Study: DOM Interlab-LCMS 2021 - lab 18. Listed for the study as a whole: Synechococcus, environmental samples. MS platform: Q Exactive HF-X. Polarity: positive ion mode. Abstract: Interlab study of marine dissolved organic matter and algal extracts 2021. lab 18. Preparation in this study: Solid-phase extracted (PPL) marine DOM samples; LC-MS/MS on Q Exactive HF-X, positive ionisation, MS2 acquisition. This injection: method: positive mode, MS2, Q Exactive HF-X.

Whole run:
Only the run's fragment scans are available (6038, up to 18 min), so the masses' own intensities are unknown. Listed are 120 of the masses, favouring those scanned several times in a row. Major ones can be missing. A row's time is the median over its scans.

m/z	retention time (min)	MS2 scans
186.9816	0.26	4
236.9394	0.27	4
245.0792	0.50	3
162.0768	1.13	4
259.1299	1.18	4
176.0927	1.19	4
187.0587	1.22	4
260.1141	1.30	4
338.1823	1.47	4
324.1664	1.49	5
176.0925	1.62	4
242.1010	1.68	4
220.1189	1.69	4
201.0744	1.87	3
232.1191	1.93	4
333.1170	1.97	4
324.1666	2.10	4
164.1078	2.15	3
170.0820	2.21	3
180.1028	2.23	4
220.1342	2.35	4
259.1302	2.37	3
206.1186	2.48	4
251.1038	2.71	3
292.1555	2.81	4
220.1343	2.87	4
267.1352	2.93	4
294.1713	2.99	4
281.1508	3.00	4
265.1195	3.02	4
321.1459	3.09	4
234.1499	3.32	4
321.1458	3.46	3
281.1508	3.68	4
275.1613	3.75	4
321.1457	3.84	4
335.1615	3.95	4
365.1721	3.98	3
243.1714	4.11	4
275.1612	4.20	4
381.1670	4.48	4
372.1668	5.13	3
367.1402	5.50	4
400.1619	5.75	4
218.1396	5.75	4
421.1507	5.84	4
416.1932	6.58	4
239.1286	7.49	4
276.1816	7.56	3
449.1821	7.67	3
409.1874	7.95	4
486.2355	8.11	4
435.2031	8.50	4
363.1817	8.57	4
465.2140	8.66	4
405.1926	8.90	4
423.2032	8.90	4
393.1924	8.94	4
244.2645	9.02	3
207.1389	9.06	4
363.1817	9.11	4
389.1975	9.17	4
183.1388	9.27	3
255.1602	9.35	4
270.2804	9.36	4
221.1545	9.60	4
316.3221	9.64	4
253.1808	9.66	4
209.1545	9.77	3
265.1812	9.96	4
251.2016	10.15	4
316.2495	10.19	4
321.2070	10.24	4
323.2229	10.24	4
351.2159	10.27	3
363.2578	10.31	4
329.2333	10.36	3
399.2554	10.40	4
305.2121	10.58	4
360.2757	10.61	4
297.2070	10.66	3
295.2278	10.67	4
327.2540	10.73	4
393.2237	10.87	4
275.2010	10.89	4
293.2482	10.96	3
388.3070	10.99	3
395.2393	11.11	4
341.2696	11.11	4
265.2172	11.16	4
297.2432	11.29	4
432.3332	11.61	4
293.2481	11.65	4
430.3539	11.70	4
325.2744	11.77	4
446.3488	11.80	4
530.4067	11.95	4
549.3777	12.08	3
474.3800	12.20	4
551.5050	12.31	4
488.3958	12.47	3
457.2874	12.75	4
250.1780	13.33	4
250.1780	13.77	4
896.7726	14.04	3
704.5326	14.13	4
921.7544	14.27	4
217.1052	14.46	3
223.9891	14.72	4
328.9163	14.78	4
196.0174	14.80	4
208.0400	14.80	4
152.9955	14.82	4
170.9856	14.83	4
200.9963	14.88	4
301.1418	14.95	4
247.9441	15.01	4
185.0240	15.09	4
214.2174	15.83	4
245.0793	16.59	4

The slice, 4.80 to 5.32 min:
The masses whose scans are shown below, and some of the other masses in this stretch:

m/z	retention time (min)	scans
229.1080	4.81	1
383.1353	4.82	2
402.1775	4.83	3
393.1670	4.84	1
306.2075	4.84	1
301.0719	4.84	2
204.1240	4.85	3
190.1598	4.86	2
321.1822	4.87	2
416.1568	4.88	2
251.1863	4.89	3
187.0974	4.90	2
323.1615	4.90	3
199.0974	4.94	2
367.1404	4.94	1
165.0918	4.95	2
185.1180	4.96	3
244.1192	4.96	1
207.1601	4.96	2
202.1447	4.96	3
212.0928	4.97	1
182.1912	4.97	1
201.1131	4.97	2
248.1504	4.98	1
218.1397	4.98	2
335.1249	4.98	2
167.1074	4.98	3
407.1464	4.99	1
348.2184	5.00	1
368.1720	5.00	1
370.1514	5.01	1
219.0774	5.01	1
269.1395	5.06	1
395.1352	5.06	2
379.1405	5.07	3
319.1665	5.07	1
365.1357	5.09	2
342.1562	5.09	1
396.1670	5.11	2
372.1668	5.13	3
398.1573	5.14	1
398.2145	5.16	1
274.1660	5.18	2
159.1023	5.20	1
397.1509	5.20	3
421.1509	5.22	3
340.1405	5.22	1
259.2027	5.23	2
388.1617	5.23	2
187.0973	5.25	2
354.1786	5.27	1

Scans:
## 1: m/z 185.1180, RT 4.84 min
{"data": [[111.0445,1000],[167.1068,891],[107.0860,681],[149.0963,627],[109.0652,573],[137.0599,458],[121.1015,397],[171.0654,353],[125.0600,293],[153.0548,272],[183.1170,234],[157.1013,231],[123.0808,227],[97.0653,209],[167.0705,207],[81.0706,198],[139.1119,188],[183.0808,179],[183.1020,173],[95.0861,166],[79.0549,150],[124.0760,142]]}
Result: Composition C10H17O3+; not identified further. Estimated probability 1.00.
Annotated peaks: 167.1068 C10H15O2+; 149.0963 C10H13O+; 139.1119 C9H15O+; 137.0599 C8H9O2+; 125.0600 C7H9O2+; 123.0808 C8H11O+; 121.1015 C9H13+; 111.0445 C6H7O2+; 109.0652 C7H9O+; 107.0860 C8H11+; 97.0653 C6H9O+; 95.0861 C7H11+; 81.0706 C6H9+; 79.0549 C6H7+

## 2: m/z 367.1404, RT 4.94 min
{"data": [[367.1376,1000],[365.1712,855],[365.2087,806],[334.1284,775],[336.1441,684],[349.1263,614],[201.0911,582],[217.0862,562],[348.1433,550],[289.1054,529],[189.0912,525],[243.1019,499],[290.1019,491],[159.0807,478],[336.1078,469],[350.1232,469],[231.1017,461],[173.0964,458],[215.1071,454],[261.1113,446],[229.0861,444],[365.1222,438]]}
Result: Best ion formula, uncertain: C18H23O8+. Estimated probability 0.60.
Annotated peaks: 367.1376 precursor; 290.1019 C12H18O8+•; 261.1113 C15H17O4+; 243.1019 C15H15O3+; 231.1017 C14H15O3+; 229.0861 C14H13O3+; 217.0862 C13H13O3+; 215.1071 C14H15O2+; 201.0911 C13H13O2+; 189.0912 C12H13O2+; 173.0964 C12H13O+; 159.0807 C11H11O+

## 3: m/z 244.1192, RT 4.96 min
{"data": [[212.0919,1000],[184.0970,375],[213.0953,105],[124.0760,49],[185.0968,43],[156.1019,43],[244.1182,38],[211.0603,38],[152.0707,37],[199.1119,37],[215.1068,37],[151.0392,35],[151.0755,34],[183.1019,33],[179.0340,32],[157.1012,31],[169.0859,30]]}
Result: Ion C11H18NO5+, likely [M+H]+ of C11H17NO5; structure open. Estimated probability 0.97.
Annotated peaks: 244.1182 precursor; 212.0919 C10H14NO4+; 184.0970 C9H14NO3+; 156.1019 C8H14NO2+; 124.0760 C7H10NO+

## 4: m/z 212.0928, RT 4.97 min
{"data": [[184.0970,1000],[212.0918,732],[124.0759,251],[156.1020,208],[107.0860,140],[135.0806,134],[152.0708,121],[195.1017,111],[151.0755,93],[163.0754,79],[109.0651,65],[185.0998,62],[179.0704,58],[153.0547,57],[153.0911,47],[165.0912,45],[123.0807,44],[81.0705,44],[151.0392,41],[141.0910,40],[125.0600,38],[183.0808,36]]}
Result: Composition C10H14NO4+; not identified further. Estimated probability 0.99.
Annotated peaks: 212.0918 precursor; 184.0970 C9H14NO3+; 156.1020 C8H14NO2+; 153.0911 C9H13O2+; 153.0547 C8H9O3+; 152.0708 C8H10NO2+; 151.0755 C9H11O2+; 151.0392 C8H7O3+; 141.0910 C8H13O2+; 135.0806 C9H11O+; 124.0759 C7H10NO+; 123.0807 C8H11O+; 109.0651 C7H9O+; 107.0860 C8H11+; 81.0705 C6H9+

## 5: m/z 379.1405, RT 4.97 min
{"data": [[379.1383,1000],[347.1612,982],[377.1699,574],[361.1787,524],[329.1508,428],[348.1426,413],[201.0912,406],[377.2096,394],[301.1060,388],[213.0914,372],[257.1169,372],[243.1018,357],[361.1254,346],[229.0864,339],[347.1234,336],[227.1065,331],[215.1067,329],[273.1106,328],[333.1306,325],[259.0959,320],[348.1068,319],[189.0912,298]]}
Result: Best ion formula, uncertain: C19H23O8+.

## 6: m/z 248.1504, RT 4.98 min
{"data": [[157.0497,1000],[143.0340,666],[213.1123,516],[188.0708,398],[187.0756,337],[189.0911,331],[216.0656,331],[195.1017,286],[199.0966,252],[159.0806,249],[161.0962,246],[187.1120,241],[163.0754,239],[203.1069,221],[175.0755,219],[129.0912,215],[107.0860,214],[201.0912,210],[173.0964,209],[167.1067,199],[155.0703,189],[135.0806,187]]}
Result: Best ion formula, uncertain: C11H22NO5+.

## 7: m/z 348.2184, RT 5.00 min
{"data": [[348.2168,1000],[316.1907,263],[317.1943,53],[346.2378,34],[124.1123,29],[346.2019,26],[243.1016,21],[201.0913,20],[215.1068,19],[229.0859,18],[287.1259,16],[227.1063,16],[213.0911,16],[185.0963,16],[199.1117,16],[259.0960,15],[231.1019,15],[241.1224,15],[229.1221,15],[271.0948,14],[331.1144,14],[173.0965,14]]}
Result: Ion C20H30NO4+, likely [M+H]+ of C20H29NO4; structure open. Estimated probability 0.81.
Annotated peaks: 348.2168 precursor; 316.1907 C19H26NO3+; 231.1019 C14H15O3+; 229.1221 C15H17O2+; 215.1068 C14H15O2+; 201.0913 C13H13O2+; 199.1117 C14H15O+; 185.0963 C13H13O+; 173.0965 C12H13O+; 124.1123 C8H14N+

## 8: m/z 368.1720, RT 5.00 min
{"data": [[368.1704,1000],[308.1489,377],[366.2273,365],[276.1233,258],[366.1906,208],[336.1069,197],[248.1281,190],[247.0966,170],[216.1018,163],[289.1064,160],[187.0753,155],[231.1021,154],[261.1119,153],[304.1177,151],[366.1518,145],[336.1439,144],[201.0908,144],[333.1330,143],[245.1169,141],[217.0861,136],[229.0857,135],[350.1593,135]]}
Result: Best ion formula, uncertain: C18H26NO7+. Estimated probability 0.81.
Annotated peaks: 368.1704 precursor; 350.1593 C18H24NO6+; 336.1439 C17H22NO6+; 333.1330 C18H21O6+; 308.1489 C16H22NO5+; 304.1177 C16H18NO5+; 289.1064 C16H17O5+; 276.1233 C15H18NO4+; 261.1119 C15H17O4+; 248.1281 C14H18NO3+; 247.0966 C14H15O4+; 245.1169 C15H17O3+; 231.1021 C14H15O3+; 217.0861 C13H13O3+; 216.1018 C13H14NO2+; 201.0908 C13H13O2+; 187.0753 C12H11O2+

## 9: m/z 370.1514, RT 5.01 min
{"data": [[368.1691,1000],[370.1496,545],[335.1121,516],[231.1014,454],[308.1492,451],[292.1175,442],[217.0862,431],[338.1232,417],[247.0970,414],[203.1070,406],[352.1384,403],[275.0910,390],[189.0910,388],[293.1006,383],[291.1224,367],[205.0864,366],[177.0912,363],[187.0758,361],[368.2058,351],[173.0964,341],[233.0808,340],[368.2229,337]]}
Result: Best ion formula, uncertain: C17H24NO8+. Estimated probability 0.57.
Annotated peaks: 370.1496 precursor; 352.1384 C17H22NO7+; 338.1232 C16H20NO7+; 335.1121 C17H19O7+; 308.1492 C16H22NO5+; 292.1175 C15H18NO5+; 291.1224 C16H19O5+; 275.0910 C15H15O5+; 247.0970 C14H15O4+; 233.0808 C13H13O4+; 231.1014 C14H15O3+; 217.0862 C13H13O3+; 205.0864 C12H13O3+; 203.1070 C13H15O2+; 189.0910 C12H13O2+; 187.0758 C12H11O2+; 177.0912 C11H13O2+; 173.0964 C12H13O+

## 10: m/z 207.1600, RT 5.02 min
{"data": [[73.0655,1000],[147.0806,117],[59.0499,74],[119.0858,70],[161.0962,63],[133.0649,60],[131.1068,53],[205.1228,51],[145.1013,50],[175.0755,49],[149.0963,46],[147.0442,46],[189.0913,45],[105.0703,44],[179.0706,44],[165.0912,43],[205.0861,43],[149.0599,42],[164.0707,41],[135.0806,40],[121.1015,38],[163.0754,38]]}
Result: Ion C10H23O4+, likely [M+H]+ of C10H22O4; structure open. Estimated probability 0.91. Class: Organooxygen compounds.
Annotated peaks: 131.1068 C7H15O2+; 119.0858 C9H11+; 105.0703 C8H9+; 73.0655 C4H9O+; 59.0499 C3H7O+
Chance of each structure for C10H22O4 [M+H]+: COCC(C)OCC(C)OCC(C)O (0.23); 2-[2-(2-methoxypropoxy)propoxy]propan-1-ol, COC(C)COC(C)COC(C)CO (0.03); something else (0.74)

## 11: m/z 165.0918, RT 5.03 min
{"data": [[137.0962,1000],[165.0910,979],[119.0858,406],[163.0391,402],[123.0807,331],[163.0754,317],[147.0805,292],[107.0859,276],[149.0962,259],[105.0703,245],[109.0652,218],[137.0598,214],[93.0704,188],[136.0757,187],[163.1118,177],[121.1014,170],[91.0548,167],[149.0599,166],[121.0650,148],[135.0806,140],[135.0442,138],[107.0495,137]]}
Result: Ion C10H13O2+, likely [M+H]+ of C10H12O2; structure open. Estimated probability 0.84.
Annotated peaks: 165.0910 precursor; 149.0599 C9H9O2+; 147.0805 C10H11O+; 137.0962 C9H13O+; 137.0598 C8H9O2+; 135.0806 C9H11O+; 135.0442 C8H7O2+; 123.0807 C8H11O+; 121.1014 C9H13+; 121.0650 C8H9O+; 119.0858 C9H11+; 109.0652 C7H9O+; 107.0859 C8H11+; 107.0495 C7H7O+; 105.0703 C8H9+; 93.0704 C7H9+; 91.0548 C7H7+
Chance of each structure for C10H12O2 [M+H]+: Duroquinone, CC1=C(C)C(=O)C(C)=C(C)C1=O (0.16); 2-methyl-5-prop-1-en-2-ylbenzene-1,4-diol, C=C(C)c1cc(O)c(C)cc1O (0.10); p-Methoxy coumaryl alcohol, COc1ccc(C=CCO)cc1 (0.03); something else (0.71)

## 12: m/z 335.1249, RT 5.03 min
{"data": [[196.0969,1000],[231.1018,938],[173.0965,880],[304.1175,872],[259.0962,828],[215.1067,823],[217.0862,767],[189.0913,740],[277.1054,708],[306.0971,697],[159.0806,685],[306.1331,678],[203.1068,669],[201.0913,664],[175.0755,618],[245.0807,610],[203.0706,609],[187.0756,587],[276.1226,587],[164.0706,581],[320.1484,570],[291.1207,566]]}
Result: Probably not a sample metabolite as such: calcium adduct ion, CaC13H24N2O4Na+. Estimated probability 0.67.

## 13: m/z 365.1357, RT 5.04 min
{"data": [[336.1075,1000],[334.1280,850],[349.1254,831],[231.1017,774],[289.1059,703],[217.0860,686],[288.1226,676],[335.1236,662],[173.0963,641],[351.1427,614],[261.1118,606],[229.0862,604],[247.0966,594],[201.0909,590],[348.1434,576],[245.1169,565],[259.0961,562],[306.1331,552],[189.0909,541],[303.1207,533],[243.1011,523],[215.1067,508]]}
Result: Probably not a sample metabolite as such: calcium adduct ion, CaC11H28NO8Na+. Estimated probability 0.71.

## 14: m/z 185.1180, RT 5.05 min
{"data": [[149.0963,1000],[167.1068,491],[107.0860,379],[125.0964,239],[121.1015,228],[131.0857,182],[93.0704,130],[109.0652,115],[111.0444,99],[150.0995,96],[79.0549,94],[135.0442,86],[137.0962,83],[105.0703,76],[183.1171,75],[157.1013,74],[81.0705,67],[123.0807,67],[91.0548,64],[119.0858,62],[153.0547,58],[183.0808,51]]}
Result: Composition C10H17O3+; not identified further. Estimated probability 1.00.
Annotated peaks: 167.1068 C10H15O2+; 149.0963 C10H13O+; 137.0962 C9H13O+; 131.0857 C10H11+; 125.0964 C8H13O+; 123.0807 C8H11O+; 121.1015 C9H13+; 119.0858 C9H11+; 111.0444 C6H7O2+; 109.0652 C7H9O+; 107.0860 C8H11+; 105.0703 C8H9+; 93.0704 C7H9+; 91.0548 C7H7+; 81.0705 C6H9+; 79.0549 C6H7+

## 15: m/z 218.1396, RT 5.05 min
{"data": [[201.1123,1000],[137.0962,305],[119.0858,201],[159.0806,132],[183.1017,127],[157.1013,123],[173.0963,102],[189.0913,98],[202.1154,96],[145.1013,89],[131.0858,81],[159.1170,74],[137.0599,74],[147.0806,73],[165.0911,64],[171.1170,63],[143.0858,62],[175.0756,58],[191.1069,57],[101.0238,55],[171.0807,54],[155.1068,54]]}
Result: Ion C10H20NO4+, likely [M+NH4]+ of C10H16O4; structure open. Estimated probability 0.99.
Annotated peaks: 201.1123 C10H17O4+; 183.1017 C10H15O3+; 165.0911 C10H13O2+; 155.1068 C9H15O2+; 147.0806 C10H11O+; 137.0962 C9H13O+; 137.0599 C8H9O2+; 119.0858 C9H11+; 101.0238 C4H5O3+

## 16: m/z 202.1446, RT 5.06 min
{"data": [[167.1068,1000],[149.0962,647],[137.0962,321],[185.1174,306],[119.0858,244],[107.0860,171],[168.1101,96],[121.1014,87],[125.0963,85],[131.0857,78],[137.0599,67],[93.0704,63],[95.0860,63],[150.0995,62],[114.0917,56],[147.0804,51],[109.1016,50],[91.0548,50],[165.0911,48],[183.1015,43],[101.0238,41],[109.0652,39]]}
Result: Ion C10H20NO3+, likely [M+NH4]+ of C10H16O3; structure open. Estimated probability 0.95.
Annotated peaks: 185.1174 C10H17O3+; 167.1068 C10H15O2+; 149.0962 C10H13O+; 137.0962 C9H13O+; 131.0857 C10H11+; 125.0963 C8H13O+; 121.1014 C9H13+; 119.0858 C9H11+; 109.1016 C8H13+; 107.0860 C8H11+; 101.0238 C4H5O3+; 95.0860 C7H11+; 93.0704 C7H9+; 91.0548 C7H7+

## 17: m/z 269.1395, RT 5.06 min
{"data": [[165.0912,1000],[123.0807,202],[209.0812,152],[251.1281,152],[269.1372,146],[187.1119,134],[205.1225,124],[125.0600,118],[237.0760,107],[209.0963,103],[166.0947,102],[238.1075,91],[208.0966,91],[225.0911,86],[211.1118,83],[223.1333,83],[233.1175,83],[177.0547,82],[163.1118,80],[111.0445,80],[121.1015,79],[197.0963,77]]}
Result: Ion C14H21O5+, likely [M+H]+ of C14H20O5; structure open. Estimated probability 0.98.
Annotated peaks: 269.1372 precursor; 251.1281 C14H19O4+; 233.1175 C14H17O3+; 223.1333 C13H19O3+; 209.0812 C11H13O4+; 205.1225 C13H17O2+; 197.0963 C14H13O+; 187.1119 C13H15O+; 165.0912 C10H13O2+; 163.1118 C11H15O+; 125.0600 C7H9O2+; 123.0807 C8H11O+; 121.1015 C9H13+; 111.0445 C6H7O2+

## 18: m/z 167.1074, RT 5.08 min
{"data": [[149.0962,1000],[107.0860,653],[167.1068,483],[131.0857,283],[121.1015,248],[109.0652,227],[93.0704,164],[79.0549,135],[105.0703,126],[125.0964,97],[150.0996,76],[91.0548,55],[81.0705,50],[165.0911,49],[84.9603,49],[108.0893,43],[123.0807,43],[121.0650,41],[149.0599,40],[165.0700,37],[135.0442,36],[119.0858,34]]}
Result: Composition C10H15O2+; not identified further. Estimated probability 1.00.
Annotated peaks: 167.1068 precursor; 149.0962 C10H13O+; 131.0857 C10H11+; 125.0964 C8H13O+; 123.0807 C8H11O+; 121.1015 C9H13+; 121.0650 C8H9O+; 109.0652 C7H9O+; 107.0860 C8H11+; 105.0703 C8H9+; 93.0704 C7H9+; 91.0548 C7H7+; 81.0705 C6H9+; 79.0549 C6H7+

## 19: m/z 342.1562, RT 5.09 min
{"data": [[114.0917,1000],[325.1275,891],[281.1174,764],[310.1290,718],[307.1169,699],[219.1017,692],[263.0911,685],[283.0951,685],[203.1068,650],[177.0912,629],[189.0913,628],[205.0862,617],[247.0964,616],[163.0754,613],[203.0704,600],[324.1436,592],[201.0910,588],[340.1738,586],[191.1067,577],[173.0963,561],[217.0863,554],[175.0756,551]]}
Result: Composition C16H24NO7+; not identified further. Estimated probability 0.91.
Annotated peaks: 325.1275 C16H21O7+; 324.1436 C16H22NO6+; 310.1290 C15H20NO6+; 307.1169 C16H19O6+; 263.0911 C14H15O5+; 247.0964 C14H15O4+; 219.1017 C13H15O3+; 217.0863 C13H13O3+; 205.0862 C12H13O3+; 203.1068 C13H15O2+; 201.0910 C13H13O2+; 191.1067 C12H15O2+; 189.0913 C12H13O2+; 177.0912 C11H13O2+; 175.0756 C11H11O2+; 173.0963 C12H13O+; 163.0754 C10H11O2+

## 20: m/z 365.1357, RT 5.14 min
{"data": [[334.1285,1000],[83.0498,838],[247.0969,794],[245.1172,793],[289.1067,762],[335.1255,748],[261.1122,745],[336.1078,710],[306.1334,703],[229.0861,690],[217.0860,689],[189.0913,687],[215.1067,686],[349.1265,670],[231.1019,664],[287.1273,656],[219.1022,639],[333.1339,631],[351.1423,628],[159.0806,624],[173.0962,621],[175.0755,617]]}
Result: Probably not a sample metabolite as such: calcium adduct ion, CaC11H28NO8Na+. This scan alone may not settle the call. Estimated probability 0.64.

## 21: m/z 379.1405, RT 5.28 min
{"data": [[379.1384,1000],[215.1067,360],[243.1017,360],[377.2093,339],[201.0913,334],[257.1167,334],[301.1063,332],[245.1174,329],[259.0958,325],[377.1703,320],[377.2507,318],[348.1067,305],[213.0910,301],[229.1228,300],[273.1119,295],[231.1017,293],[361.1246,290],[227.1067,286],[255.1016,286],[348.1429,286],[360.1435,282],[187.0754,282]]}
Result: Composition C19H23O8+; not identified further. Estimated probability 0.91.
Annotated peaks: 379.1384 precursor; 301.1063 C17H17O5+; 273.1119 C16H17O4+; 259.0958 C15H15O4+; 257.1167 C16H17O3+; 255.1016 C16H15O3+; 245.1174 C15H17O3+; 243.1017 C15H15O3+; 231.1017 C14H15O3+; 229.1228 C15H17O2+; 227.1067 C15H15O2+; 215.1067 C14H15O2+; 213.0910 C14H13O2+; 201.0913 C13H13O2+; 187.0754 C12H11O2+

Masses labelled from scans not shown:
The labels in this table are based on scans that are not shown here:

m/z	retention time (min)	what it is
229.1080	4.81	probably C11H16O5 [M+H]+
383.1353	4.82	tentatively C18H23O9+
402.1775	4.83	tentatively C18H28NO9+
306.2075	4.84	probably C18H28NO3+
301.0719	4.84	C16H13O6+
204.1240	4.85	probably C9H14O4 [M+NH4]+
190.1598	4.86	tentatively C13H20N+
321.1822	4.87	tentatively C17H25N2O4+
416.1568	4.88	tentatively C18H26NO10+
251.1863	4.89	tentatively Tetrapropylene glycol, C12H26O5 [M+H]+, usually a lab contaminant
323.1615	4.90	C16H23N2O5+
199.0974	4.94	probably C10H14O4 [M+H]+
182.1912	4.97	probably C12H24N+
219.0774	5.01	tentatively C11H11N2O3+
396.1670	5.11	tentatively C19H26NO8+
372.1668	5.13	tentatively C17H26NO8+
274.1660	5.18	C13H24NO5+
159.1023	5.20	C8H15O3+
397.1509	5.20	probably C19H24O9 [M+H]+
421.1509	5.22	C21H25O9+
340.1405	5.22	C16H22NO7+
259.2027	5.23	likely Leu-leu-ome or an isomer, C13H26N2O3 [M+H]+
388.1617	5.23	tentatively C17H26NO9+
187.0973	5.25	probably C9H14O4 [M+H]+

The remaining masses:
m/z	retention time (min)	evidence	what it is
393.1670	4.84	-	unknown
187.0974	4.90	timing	probably [M+H]+ of the molecule that gives 204.1240 (C9H14O4)
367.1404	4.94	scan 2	tentatively C18H23O8+
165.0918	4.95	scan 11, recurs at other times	probably C10H12O2 [M+H]+ (perhaps background, or a peak's tail)
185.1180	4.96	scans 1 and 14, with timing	probably [M+H]+ of the molecule that gives 202.1447 (C10H16O3)
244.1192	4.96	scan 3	probably C11H17NO5 [M+H]+
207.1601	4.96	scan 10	probably C10H22O4 [M+H]+
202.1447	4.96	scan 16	probably C10H16O3 [M+NH4]+
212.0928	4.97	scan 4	C10H14NO4+
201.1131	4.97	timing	probably [M+H]+ of the molecule that gives 218.1397 (C10H16O4)
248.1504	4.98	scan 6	tentatively C11H22NO5+
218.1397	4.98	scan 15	probably C10H16O4 [M+NH4]+
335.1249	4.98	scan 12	probably a calcium adduct ion
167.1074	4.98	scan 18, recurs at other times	C10H15O2+ (perhaps background, or a peak's tail)
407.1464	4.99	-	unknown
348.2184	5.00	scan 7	probably C20H29NO4 [M+H]+
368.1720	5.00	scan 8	tentatively C18H26NO7+
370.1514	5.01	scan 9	tentatively C17H24NO8+
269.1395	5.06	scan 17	probably C14H20O5 [M+H]+
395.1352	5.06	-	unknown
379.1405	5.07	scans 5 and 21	tentatively C19H23O8+
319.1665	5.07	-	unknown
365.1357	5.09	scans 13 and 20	probably a calcium adduct ion
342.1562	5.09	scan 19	C16H24NO7+
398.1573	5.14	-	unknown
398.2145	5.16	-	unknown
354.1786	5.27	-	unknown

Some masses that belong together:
- At 4.85 min, 2 masses probably come from one molecule, C9H14O4: 204.1240 [M+NH4]+ and 187.0974 [M+H]+.
- At 4.96 min, 2 masses probably come from one molecule, C10H16O3: 202.1447 [M+NH4]+ and 185.1180 [M+H]+.
- At 4.98 min, 2 masses probably come from one molecule, C10H16O4: 218.1397 [M+NH4]+ and 201.1131 [M+H]+.